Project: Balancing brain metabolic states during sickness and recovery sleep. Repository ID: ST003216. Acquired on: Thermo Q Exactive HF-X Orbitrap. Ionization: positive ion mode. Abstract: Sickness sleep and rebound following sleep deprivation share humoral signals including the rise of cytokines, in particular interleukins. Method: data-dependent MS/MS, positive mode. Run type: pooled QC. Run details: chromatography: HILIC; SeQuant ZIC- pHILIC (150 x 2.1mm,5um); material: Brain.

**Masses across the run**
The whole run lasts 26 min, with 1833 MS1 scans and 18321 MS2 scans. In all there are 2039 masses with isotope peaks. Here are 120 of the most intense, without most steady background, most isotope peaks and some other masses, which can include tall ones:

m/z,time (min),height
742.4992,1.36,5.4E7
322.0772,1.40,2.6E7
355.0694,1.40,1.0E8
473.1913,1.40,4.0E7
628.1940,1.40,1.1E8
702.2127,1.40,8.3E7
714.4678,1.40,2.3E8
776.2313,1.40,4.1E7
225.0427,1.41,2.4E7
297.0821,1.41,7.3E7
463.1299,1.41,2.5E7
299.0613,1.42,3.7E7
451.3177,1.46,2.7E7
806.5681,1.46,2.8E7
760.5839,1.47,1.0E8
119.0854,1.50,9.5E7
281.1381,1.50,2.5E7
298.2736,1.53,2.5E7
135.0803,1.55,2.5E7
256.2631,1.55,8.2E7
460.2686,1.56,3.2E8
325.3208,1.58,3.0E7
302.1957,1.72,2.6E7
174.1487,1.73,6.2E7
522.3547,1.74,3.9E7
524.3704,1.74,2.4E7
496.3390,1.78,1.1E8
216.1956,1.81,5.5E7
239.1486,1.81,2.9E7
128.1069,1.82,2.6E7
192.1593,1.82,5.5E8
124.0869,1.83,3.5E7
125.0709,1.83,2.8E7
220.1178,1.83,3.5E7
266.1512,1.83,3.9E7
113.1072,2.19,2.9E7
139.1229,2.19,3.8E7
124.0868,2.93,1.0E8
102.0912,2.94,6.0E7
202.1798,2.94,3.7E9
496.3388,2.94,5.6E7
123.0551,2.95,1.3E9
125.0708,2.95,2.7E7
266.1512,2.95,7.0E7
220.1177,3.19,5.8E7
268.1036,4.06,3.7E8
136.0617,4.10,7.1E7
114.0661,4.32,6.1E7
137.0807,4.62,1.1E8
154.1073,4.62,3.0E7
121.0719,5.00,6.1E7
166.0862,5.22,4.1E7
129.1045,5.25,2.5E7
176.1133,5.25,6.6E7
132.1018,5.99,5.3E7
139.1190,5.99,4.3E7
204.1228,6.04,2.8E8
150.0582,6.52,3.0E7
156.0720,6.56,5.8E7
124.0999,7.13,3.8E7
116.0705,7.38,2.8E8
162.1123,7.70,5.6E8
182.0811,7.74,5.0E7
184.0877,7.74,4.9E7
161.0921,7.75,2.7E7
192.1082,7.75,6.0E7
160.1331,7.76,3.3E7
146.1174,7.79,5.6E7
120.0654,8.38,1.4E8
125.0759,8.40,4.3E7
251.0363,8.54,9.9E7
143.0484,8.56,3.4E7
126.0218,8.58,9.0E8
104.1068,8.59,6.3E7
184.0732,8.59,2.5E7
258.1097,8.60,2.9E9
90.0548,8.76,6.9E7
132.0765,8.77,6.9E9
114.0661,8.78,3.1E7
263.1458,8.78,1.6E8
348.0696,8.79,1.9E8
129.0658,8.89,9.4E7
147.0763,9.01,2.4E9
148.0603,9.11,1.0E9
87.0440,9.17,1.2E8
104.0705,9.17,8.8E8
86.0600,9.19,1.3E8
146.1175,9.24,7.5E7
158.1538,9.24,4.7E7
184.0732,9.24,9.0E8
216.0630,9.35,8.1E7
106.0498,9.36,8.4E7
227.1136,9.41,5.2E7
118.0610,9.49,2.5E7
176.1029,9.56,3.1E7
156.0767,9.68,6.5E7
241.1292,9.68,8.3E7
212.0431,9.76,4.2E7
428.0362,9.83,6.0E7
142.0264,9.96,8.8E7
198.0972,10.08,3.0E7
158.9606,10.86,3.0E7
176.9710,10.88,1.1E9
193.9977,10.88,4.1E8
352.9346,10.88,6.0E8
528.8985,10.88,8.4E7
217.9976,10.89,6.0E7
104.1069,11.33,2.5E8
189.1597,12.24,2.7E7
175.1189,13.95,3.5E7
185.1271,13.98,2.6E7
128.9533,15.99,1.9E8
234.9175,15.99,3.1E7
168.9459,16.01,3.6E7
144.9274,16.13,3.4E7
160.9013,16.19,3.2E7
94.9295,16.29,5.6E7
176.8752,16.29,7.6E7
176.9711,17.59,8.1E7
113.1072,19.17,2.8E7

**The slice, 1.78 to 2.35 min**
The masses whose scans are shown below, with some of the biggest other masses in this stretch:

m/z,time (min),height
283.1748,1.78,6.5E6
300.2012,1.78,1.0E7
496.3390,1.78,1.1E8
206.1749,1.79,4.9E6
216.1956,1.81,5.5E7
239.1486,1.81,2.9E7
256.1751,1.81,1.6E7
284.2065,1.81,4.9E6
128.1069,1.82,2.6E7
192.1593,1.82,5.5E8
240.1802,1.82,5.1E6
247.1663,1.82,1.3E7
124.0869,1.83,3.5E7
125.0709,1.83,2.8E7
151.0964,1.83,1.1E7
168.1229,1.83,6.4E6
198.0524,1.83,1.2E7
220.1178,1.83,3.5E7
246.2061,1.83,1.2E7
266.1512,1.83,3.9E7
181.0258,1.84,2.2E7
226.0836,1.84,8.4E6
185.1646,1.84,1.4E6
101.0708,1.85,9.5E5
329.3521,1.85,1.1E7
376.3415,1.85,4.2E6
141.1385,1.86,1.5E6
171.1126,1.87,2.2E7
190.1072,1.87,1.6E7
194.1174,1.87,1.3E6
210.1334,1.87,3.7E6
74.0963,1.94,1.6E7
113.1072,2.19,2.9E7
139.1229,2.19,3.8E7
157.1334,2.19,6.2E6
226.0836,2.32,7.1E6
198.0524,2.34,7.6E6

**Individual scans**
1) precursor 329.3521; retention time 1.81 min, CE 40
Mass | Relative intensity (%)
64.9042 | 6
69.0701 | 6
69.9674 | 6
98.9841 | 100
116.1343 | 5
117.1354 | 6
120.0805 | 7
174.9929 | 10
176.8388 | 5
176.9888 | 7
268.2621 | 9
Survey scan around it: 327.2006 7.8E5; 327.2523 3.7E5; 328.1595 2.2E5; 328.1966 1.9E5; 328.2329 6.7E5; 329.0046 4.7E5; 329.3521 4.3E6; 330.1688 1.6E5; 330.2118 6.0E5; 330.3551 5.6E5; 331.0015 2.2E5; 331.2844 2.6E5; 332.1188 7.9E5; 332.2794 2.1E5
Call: Best ion formula, uncertain: C20H45N2O+. Another ion of the same compound would help confirm this. Much of the strong signal is not assigned to this ion.

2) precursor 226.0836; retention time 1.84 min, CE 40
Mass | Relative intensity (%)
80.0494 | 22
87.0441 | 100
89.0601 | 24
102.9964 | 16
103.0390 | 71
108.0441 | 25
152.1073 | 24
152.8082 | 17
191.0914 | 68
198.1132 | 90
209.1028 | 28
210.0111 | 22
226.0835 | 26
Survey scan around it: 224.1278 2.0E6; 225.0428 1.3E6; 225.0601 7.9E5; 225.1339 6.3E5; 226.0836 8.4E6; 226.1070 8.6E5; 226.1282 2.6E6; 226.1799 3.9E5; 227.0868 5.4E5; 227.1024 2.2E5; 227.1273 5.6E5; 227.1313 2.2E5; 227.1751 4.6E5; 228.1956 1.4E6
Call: Small ions: 108.0441 C6H6NO+, 103.0390 C4H7O3+, 89.0601 C4H9O2+, 87.0441 C4H7O2+, 80.0494 C5H6N+. Possible markers: 89.0601 (polyethylene glycol unit).

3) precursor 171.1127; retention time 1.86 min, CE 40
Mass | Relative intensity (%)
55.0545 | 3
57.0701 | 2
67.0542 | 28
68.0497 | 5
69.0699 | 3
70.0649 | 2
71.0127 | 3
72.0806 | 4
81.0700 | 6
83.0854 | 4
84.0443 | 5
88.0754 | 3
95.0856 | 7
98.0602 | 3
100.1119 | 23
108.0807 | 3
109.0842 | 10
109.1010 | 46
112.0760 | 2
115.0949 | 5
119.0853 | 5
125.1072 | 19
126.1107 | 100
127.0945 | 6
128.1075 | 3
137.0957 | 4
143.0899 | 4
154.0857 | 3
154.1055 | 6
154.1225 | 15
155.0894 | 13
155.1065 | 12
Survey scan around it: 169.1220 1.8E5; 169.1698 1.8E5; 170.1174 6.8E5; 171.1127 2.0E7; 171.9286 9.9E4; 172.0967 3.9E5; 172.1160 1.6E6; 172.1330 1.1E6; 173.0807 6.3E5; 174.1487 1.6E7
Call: The ion is C8H15N2O2+. Much of the strong signal is not assigned to this ion.

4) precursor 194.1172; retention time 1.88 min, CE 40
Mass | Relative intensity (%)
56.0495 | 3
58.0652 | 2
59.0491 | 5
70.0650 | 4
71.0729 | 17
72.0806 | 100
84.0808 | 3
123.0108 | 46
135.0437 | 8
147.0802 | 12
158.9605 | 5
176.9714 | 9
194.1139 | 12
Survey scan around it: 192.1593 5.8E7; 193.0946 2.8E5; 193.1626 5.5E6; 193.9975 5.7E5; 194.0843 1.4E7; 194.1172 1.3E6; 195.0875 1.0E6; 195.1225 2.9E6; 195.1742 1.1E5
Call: Small ions: 72.0806 C4H10N+, 59.0491 C3H7O+. The spectrum may be mixed.

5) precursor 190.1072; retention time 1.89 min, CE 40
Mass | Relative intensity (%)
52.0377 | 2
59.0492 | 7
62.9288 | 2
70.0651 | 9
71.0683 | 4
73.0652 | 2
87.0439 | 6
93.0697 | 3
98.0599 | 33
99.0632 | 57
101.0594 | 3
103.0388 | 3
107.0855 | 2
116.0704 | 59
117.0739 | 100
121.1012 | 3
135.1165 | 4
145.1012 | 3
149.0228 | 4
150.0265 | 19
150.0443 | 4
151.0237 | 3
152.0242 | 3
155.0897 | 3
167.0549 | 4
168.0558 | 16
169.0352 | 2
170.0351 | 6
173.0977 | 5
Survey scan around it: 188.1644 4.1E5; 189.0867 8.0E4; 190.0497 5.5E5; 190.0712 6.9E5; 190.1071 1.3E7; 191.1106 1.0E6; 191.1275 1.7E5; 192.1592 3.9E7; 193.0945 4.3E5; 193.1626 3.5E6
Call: Best ion formula, uncertain: C8H16NO4+. Much of the strong signal is not assigned to this ion.

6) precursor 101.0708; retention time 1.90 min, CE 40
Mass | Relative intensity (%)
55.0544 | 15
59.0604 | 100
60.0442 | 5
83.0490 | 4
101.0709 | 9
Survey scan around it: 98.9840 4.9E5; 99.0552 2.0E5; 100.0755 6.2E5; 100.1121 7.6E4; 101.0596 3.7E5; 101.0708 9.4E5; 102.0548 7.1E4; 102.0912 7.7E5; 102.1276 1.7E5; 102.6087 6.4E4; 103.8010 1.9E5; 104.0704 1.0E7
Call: Likely formula C4H8N2O ([M+H]+, ion C4H9N2O+).
Annotated peaks:
- 59.0604 C2H7N2+
- 60.0442 C2H6NO+
- 101.0709 C4H9N2O+ (precursor)

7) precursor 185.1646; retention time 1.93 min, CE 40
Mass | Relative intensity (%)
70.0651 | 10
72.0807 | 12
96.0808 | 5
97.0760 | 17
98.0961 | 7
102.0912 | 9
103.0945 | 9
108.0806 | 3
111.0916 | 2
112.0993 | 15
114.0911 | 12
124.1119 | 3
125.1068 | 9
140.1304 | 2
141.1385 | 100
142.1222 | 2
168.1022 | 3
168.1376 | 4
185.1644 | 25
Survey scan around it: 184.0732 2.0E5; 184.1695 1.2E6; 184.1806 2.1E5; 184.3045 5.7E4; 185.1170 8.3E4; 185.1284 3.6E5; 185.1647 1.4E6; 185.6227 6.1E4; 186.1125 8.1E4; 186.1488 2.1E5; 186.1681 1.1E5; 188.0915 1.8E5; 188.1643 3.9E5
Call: The ion is C10H21N2O+.
Annotated peaks:
- 70.0651 C4H8N+
- 72.0807 C4H10N+
- 96.0808 C6H10N+
- 97.0760 C5H9N2+
- 98.0961 C6H12N+
- 102.0912 C5H12NO+
- 114.0911 C6H12NO+
- 125.1068 C7H13N2+
- 141.1385 C8H17N2+
- 185.1644 C10H21N2O+ (precursor)

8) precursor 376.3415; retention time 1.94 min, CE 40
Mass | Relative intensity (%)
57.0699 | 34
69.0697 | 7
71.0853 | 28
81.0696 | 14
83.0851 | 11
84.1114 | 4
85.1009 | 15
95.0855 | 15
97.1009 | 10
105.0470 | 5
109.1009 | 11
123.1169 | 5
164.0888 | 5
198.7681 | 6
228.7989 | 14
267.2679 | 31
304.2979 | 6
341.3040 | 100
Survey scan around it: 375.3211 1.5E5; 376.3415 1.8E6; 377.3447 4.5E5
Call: [M+NH4]+ of MG 18:0, C21H42O4.
Annotated peaks:
- 57.0699 C4H9+
- 69.0697 C5H9+
- 71.0853 C5H11+
- 81.0696 C6H9+
- 83.0851 C6H11+
- 85.1009 C6H13+
- 95.0855 C7H11+
- 97.1009 C7H13+
- 109.1009 C8H13+
- 123.1169 C9H15+
- 267.2679 C18H35O+
- 341.3040 C21H41O3+

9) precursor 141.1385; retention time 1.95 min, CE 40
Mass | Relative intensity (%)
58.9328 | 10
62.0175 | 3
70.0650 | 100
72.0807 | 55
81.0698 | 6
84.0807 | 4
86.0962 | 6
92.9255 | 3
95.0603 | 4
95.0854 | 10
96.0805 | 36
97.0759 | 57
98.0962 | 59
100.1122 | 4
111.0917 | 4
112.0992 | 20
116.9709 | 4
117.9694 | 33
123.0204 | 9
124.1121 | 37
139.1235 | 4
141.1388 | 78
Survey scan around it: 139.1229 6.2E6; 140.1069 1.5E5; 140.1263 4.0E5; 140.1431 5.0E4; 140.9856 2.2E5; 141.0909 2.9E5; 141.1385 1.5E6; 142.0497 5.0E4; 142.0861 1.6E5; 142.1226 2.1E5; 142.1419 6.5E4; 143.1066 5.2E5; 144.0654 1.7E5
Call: The ion is C8H17N2+.
Annotated peaks:
- 70.0650 C4H8N+
- 72.0807 C4H10N+
- 81.0698 C6H9+
- 84.0807 C5H10N+
- 86.0962 C5H12N+
- 95.0854 C7H11+
- 96.0805 C6H10N+
- 97.0759 C5H9N2+
- 98.0962 C6H12N+
- 111.0917 C6H11N2+
- 124.1121 C8H14N+
- 141.1388 C8H17N2+ (precursor)

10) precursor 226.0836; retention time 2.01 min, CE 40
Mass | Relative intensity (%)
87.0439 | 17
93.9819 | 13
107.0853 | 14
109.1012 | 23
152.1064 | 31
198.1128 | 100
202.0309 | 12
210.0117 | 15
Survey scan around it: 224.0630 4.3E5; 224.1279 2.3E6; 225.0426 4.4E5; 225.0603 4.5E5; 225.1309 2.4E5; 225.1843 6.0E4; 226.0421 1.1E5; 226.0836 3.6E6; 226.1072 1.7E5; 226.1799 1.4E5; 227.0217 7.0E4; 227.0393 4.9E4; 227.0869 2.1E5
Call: Small ions: 107.0853 C8H11+, 87.0439 C4H7O2+.

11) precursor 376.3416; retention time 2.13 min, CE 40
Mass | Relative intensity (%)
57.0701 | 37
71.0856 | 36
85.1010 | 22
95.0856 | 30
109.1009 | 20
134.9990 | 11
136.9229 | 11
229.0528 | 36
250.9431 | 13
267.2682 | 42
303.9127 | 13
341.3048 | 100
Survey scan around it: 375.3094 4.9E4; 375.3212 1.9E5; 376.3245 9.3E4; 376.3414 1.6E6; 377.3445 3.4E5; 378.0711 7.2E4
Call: The ion is C21H46NO4+. Class: Glycerolipids.
Annotated peaks:
- 57.0701 C4H9+
- 71.0856 C5H11+
- 85.1010 C6H13+
- 95.0856 C7H11+
- 109.1009 C8H13+
- 267.2682 C18H35O+
- 341.3048 C21H41O3+

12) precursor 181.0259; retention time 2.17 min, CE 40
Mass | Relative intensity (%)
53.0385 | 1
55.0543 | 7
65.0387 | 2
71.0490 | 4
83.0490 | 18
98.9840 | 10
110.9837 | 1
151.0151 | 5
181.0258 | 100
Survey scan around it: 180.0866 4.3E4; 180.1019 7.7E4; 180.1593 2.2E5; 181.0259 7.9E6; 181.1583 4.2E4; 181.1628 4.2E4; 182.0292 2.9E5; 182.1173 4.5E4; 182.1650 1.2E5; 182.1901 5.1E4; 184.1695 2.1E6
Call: Likely formula C5H9O5P ([M+H]+, ion C5H10O5P+).
Structure candidates for C5H9O5P [M+H]+, most likely first:
- O=P12OCC(CO)(CO1)CO2, p=0.16
- O=P1(O)OCC2(COC2)CO1 (in silico), p=0.06
- something else, p=0.78
Annotated peaks:
- 53.0385 C4H5+
- 55.0543 C4H7+
- 65.0387 C5H5+
- 71.0490 C4H7O+
- 83.0490 C5H7O+
- 98.9840 H4O4P+
- 110.9837 CH4O4P+
- 151.0151 C4H8O4P+
- 181.0258 C5H10O5P+ (precursor)

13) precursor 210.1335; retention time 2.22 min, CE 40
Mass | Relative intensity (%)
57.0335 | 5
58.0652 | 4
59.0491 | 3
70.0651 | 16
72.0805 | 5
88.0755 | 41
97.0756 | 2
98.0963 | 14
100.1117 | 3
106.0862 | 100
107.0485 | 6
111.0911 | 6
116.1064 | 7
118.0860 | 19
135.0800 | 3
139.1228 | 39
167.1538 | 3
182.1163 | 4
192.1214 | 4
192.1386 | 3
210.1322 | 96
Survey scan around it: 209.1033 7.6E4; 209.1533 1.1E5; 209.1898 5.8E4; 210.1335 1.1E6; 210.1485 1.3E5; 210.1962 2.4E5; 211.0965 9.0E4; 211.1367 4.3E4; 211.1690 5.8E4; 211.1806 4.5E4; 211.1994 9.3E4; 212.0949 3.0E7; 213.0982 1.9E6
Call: Likely bis-tris, OCCN(CCO)C(CO)(CO)CO or a close isomer (C8H19NO5, [M+H]+). Class: Organonitrogen compounds.
Structure candidates for C8H19NO5 [M+H]+, most likely first:
- bis-tris, OCCN(CCO)C(CO)(CO)CO, p=0.42
- something else, p=0.58
Annotated peaks:
- 57.0335 C3H5O+
- 70.0651 C4H8N+
- 72.0805 C4H10N+
- 88.0755 C4H10NO+
- 98.0963 C6H12N+
- 106.0862 C4H12NO2+
- 107.0485 C7H7O+
- 116.1064 C6H14NO+
- 118.0860 C5H12NO2+
- 210.1322 C8H20NO5+ (precursor)

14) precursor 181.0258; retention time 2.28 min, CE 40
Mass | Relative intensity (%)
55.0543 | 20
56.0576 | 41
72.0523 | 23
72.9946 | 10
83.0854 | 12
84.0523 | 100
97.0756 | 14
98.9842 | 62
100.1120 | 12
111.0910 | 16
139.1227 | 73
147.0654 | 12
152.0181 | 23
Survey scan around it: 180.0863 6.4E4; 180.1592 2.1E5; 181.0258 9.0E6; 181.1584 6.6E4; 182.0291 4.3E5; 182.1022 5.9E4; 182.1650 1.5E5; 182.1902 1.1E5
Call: Best ion formula, uncertain: C5H10O5P+. Much of the strong signal is not assigned to this ion.

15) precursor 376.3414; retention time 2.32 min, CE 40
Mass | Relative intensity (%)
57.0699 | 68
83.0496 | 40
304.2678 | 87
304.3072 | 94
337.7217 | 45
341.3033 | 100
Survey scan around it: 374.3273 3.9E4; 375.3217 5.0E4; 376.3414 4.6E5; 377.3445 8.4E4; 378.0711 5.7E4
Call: Best ion formula, uncertain: C21H46NO4+. Much of the strong signal is not assigned to this ion.

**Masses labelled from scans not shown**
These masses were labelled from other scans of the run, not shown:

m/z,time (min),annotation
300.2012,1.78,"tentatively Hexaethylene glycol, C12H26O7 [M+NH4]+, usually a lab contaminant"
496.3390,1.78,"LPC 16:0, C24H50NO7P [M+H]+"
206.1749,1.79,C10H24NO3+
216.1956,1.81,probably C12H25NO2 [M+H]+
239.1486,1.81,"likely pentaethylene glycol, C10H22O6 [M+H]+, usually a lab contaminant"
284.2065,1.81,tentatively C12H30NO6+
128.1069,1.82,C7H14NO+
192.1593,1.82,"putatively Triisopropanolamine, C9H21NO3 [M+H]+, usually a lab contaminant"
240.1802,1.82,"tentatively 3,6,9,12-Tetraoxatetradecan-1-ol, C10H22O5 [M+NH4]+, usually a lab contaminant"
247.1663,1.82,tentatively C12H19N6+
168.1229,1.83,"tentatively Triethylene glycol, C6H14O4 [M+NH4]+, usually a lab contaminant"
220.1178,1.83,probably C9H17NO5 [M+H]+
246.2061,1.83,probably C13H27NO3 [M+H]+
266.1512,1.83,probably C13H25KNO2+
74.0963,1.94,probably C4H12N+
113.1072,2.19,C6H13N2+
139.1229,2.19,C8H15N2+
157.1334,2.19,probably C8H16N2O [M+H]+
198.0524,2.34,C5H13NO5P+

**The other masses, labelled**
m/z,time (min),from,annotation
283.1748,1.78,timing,"probably [M+H]+ of the molecule that gives 300.2012 (tentatively Hexaethylene glycol), usually a lab contaminant"
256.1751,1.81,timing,"probably [M+NH4]+ of the molecule that gives 239.1486 (likely pentaethylene glycol), usually a lab contaminant"
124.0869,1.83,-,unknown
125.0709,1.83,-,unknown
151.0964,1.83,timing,"probably [M+H]+ of the molecule that gives 168.1229 (tentatively Triethylene glycol), usually a lab contaminant"
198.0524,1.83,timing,probably [M+NH4]+ of the molecule that gives 181.0258 (C5H9O5P)
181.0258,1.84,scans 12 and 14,probably C5H9O5P [M+H]+
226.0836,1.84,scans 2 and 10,unknown
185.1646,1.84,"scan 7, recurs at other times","C10H21N2O+ (perhaps background, or a peak's tail)"
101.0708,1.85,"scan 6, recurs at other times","probably C4H8N2O [M+H]+ (perhaps background, or a peak's tail)"
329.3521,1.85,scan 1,tentatively C20H45N2O+ (the spectrum may be mixed)
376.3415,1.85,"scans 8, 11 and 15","MG 18:0, C21H42O4 [M+NH4]+"
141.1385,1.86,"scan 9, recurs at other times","C8H17N2+ (perhaps background, or a peak's tail)"
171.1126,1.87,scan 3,probably C8H15N2O2+ (the spectrum may be mixed)
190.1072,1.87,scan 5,tentatively C8H16NO4+ (the spectrum may be mixed)
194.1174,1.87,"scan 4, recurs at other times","unknown (perhaps background, or a peak's tail)"
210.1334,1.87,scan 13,"likely bis-tris or an isomer, C8H19NO5 [M+H]+, usually a lab contaminant"
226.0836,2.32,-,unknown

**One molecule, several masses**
- At 1.78 min, 2 masses probably come from one molecule, tentatively Hexaethylene glycol (C12H26O7), usually a lab contaminant: 300.2012 [M+NH4]+ and 283.1748 [M+H]+.
- At 1.81 min, 2 masses probably come from one molecule, likely pentaethylene glycol (C10H22O6), usually a lab contaminant: 239.1486 [M+H]+ and 256.1751 [M+NH4]+.
- At 1.83 min, 2 masses probably come from one molecule, tentatively Triethylene glycol (C6H14O4), usually a lab contaminant: 168.1229 [M+NH4]+ and 151.0964 [M+H]+.
- At 1.84 min, 2 masses probably come from one molecule, C5H9O5P: 181.0258 [M+H]+ and 198.0524 [M+NH4]+.